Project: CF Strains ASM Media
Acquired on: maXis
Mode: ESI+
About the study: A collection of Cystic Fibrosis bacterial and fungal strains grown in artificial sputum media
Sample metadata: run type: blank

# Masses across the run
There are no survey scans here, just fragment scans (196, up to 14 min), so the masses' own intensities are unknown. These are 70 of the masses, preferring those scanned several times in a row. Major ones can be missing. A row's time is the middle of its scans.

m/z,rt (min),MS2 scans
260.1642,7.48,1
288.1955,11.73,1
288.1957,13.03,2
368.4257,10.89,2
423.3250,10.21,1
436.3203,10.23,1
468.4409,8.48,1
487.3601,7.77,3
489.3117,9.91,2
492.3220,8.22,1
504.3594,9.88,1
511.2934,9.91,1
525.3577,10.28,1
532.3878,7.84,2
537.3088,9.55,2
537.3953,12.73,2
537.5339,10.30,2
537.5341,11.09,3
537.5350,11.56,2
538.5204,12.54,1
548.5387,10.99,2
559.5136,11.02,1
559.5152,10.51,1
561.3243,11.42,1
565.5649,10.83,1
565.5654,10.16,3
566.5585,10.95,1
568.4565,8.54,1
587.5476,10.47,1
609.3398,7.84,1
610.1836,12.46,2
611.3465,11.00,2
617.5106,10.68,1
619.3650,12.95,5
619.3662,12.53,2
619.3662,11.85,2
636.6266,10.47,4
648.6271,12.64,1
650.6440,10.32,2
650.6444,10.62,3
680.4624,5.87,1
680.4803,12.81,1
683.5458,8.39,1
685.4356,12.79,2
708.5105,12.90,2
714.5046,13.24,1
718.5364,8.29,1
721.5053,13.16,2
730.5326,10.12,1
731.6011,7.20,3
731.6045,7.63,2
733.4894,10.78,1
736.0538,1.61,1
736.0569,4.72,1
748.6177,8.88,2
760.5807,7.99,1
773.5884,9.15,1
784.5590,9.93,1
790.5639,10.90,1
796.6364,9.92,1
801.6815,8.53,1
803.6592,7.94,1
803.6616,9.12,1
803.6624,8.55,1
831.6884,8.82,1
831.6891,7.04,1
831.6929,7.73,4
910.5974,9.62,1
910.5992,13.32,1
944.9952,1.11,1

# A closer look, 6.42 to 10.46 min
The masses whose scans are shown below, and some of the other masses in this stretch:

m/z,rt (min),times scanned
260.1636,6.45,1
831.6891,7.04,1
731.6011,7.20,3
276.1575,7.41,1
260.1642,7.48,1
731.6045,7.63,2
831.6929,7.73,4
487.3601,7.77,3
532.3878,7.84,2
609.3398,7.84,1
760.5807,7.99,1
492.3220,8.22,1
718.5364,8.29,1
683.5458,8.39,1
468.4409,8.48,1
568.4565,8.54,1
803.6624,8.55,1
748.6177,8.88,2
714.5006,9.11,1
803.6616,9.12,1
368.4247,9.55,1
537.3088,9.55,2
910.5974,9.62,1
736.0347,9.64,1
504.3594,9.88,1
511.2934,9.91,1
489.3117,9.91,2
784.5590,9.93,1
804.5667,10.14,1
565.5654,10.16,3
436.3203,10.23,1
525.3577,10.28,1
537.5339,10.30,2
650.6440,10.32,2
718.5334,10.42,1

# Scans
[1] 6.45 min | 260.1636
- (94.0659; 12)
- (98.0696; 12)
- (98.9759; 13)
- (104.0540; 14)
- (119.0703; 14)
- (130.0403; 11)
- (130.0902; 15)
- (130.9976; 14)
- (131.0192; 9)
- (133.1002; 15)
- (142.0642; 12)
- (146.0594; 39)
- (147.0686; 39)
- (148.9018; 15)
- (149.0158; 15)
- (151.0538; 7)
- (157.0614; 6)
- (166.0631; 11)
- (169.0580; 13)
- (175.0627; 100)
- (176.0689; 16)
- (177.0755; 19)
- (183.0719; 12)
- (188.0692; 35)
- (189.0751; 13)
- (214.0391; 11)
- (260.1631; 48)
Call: Likely 2-heptyl-3-hydroxy-4(1H)-Quinolone, CCCCCCCc1nc2ccccc2c(O)c1O or a close isomer (C16H21NO2, [M+H]+). Estimated probability 0.74. Likely class: Quinolines and derivatives.
Structure candidates for C16H21NO2 [M+H]+, most likely first:
2-heptyl-3-hydroxy-4(1H)-Quinolone, CCCCCCCc1nc2ccccc2c(O)c1O: 0.43
other: 0.57
Fragment ions:
94.0659 C6H8N+
133.1002 C10H13+
142.0642 C10H8N+
146.0594 C9H8NO+
188.0692 C11H10NO2+ loss of C5H12
260.1631 precursor

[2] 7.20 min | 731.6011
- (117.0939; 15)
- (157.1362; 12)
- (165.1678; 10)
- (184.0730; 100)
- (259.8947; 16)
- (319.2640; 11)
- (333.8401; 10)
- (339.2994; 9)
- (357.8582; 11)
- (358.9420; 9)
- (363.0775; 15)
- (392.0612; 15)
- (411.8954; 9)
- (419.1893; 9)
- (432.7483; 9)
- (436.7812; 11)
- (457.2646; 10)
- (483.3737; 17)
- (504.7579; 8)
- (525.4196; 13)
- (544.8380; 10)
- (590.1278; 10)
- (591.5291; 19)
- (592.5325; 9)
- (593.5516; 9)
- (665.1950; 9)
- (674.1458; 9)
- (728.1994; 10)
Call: The ion is C41H84N2O6P+. This scan alone may not settle the call.

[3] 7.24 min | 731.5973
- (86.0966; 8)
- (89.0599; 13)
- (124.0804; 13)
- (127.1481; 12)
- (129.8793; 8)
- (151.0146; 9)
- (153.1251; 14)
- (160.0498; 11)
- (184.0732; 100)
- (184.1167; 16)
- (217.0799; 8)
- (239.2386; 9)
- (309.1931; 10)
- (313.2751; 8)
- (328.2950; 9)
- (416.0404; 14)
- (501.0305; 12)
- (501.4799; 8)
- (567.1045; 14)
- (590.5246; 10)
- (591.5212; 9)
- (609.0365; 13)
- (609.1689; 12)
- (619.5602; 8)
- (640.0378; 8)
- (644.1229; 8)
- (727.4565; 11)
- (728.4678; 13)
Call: Small ions: 127.1481 C9H19+, 89.0599 C4H9O2+, 86.0966 C5H12N+. No formula scored well. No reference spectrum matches.

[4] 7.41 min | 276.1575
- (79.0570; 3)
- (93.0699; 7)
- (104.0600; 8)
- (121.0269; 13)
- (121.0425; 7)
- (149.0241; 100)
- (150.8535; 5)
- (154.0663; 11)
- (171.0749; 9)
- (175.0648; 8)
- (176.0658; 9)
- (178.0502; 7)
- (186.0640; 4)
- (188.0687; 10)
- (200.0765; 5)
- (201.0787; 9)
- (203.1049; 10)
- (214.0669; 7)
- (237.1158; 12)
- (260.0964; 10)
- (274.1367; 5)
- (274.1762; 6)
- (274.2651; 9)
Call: Ion formula probably C16H22NO3+. This scan alone may not settle the call. Estimated probability 0.87.
Fragment ions:
93.0699 C7H9+
149.0241 C8H5O3+
178.0502 C9H8NO3+ loss of C7H14

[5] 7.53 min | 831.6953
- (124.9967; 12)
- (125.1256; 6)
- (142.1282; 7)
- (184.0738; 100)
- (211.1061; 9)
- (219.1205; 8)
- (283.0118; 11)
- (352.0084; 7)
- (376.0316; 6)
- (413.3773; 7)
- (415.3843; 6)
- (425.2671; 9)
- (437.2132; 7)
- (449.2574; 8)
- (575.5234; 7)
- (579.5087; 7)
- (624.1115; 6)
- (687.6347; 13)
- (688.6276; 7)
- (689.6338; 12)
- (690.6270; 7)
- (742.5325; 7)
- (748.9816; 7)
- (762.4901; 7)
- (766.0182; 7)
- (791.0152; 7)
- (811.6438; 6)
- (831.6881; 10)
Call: Ion formula probably C47H96N2O7P+. Estimated probability 0.74.
Fragment ions:
184.0738 C5H15NO4P+
211.1061 C10H15N2O3+
688.6276 C44H82NO4+
831.6881 precursor

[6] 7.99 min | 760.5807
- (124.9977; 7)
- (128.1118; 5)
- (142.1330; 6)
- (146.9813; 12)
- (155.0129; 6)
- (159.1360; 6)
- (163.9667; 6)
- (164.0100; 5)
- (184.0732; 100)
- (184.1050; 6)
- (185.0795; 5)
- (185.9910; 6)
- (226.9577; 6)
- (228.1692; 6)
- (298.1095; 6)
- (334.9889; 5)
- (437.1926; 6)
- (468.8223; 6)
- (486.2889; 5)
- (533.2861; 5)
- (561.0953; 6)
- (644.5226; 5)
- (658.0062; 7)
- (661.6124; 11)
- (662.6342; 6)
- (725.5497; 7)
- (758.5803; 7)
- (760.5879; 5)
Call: Probably PC 34:1, C42H82NO8P, as [M+H]+. Estimated probability 0.74.
Fragment ions:
164.0100 C4H7NO4P+
184.0732 C5H15NO4P+
644.5226 C40H70NO5+
725.5497 C42H78O7P+ loss of H2O + NH3
760.5879 precursor

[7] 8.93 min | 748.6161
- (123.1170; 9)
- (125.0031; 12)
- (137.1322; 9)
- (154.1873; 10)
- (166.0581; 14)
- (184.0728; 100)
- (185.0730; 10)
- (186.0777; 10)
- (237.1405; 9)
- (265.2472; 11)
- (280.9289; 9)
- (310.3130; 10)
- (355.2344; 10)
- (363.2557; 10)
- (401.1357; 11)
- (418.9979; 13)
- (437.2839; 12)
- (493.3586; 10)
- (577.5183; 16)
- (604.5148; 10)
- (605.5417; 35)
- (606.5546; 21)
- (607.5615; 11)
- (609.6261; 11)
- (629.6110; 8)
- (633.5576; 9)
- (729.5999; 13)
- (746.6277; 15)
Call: Tentatively the lipid PC O-34:0 (C42H86NO7P, [M+H]+). This scan alone may not settle the call. Estimated probability 0.51.
Fragment ions:
123.1170 C9H15+
137.1322 C10H17+
184.0728 C5H15NO4P+
310.3130 C20H40NO+
606.5546 C35H77NO4P+
633.5576 C37H78O5P+

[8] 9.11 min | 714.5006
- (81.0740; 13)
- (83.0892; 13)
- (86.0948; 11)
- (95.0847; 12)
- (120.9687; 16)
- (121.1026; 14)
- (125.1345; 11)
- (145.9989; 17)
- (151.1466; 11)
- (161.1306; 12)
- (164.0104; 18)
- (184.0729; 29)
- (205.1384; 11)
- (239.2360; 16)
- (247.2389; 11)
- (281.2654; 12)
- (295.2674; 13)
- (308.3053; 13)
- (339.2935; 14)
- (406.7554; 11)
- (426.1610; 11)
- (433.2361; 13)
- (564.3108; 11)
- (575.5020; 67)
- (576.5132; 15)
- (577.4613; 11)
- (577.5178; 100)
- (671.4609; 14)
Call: Ion formula probably C39H73NO8P+. This scan alone may not settle the call. Estimated probability 0.57.
Fragment ions:
95.0847 C7H11+
120.9687 C2H2O4P+
145.9989 C4H5NO3P+
164.0104 C4H7NO4P+
184.0729 C5H15NO4P+
239.2360 C16H31O+
433.2361 C21H38O7P+
575.5020 C37H67O4+
577.4613 C32H66O6P+
577.5178 C37H69O4+
671.4609 C37H68O8P+ loss of C2H5N

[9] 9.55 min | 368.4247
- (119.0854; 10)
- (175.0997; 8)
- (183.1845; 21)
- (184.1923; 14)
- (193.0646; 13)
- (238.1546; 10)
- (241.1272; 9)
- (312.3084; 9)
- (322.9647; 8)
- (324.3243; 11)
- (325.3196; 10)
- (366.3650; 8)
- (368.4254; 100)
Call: Ion formula probably C25H54N+. This scan alone may not settle the call.

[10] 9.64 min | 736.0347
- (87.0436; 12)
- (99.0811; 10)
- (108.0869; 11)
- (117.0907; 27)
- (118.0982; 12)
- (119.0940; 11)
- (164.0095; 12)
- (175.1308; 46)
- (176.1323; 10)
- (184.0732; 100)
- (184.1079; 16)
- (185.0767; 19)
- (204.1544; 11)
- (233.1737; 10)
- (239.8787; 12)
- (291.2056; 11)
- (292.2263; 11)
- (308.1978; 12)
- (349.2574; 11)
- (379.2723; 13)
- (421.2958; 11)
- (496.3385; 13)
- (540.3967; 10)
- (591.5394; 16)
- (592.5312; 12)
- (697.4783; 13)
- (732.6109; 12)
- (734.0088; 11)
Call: Small ions: 118.0982 C4H12N3O+, 87.0436 C4H7O2+. No formula scored well. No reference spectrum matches.

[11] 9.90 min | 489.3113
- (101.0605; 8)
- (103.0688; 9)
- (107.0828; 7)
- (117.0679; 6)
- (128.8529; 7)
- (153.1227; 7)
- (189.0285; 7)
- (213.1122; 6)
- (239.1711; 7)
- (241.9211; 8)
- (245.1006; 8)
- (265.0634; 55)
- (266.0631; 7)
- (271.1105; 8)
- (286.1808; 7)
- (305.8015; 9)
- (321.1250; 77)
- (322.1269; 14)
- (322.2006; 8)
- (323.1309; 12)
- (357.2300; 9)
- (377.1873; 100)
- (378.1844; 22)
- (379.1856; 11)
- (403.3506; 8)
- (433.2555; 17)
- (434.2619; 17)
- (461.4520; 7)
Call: Ion formula probably C29H46O4P+. This scan alone may not settle the call. Estimated probability 0.77.
Fragment ions:
271.1105 C13H20O4P+
321.1250 C17H22O4P+
377.1873 C21H30O4P+

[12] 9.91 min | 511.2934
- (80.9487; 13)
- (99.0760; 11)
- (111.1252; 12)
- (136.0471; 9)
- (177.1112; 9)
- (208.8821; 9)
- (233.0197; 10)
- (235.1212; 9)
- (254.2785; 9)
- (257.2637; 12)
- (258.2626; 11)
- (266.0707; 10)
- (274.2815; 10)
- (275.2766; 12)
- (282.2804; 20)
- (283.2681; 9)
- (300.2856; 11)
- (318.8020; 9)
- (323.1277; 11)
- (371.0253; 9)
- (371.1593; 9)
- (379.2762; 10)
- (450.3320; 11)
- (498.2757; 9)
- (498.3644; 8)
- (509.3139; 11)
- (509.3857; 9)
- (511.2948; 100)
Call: Ion formula probably C29H45NaO4P+. Another ion of the same compound would help confirm this.

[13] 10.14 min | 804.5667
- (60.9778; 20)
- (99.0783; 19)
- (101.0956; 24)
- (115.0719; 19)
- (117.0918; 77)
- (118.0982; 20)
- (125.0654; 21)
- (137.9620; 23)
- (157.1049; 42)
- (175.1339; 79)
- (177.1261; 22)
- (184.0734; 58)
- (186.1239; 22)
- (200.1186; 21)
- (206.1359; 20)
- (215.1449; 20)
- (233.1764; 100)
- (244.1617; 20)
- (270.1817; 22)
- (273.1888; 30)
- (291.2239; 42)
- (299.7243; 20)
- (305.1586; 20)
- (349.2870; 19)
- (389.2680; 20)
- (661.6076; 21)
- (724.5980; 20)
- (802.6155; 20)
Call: Neutral losses: HPO3 to 724.5980. Small ions: 118.0982 C4H12N3O+. No formula scored well. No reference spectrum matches.

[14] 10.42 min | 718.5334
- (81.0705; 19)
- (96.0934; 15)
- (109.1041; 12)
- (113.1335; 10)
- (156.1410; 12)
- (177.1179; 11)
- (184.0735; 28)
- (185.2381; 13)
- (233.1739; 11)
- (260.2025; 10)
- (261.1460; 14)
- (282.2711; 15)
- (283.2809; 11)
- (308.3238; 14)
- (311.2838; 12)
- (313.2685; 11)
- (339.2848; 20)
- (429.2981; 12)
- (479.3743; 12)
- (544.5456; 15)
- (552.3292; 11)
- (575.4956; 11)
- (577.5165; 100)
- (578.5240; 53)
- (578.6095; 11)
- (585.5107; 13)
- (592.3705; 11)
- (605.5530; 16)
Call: Ion formula probably C39H77NO8P+. Estimated probability 0.74.
Fragment ions:
81.0705 C6H9+
113.1335 C8H17+
184.0735 C5H15NO4P+
233.1739 C12H25O4+
260.2025 C17H26NO+
429.2981 C20H46O7P+
479.3743 C29H51O5+
544.5456 C37H70NO+
577.5165 C37H69O4+
578.5240 C33H73NO4P+

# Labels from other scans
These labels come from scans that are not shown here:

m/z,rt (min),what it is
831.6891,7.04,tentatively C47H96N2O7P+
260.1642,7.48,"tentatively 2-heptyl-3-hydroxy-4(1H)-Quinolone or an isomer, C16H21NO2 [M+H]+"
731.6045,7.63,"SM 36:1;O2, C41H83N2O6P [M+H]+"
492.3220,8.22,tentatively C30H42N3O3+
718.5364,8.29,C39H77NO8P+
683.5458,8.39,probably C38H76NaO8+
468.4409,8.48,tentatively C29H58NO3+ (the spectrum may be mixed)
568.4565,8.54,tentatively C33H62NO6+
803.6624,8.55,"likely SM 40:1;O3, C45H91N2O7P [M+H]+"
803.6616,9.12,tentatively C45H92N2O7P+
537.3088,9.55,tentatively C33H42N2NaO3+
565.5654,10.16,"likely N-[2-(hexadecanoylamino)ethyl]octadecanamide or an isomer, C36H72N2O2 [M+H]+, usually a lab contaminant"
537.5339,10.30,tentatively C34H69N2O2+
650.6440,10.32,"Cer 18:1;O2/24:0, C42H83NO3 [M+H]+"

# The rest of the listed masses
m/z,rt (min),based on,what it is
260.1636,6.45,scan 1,"likely 2-heptyl-3-hydroxy-4(1H)-Quinolone or an isomer, C16H21NO2 [M+H]+"
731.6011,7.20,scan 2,probably C41H84N2O6P+
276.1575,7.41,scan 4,tentatively C16H22NO3+
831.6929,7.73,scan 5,tentatively C47H96N2O7P+
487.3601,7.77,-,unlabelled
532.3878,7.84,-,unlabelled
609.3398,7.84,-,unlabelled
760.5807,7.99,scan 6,"likely PC 34:1, C42H82NO8P [M+H]+"
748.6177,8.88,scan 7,"tentatively PC O-34:0, C42H86NO7P [M+H]+"
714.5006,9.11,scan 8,tentatively C39H73NO8P+
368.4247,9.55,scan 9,tentatively C25H54N+
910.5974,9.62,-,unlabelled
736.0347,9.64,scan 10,unlabelled
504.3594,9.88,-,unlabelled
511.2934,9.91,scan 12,tentatively C29H45NaO4P+
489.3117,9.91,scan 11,tentatively C29H46O4P+
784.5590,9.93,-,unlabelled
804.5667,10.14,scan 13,unlabelled
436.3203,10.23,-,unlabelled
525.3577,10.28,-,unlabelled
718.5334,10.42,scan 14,tentatively C39H77NO8P+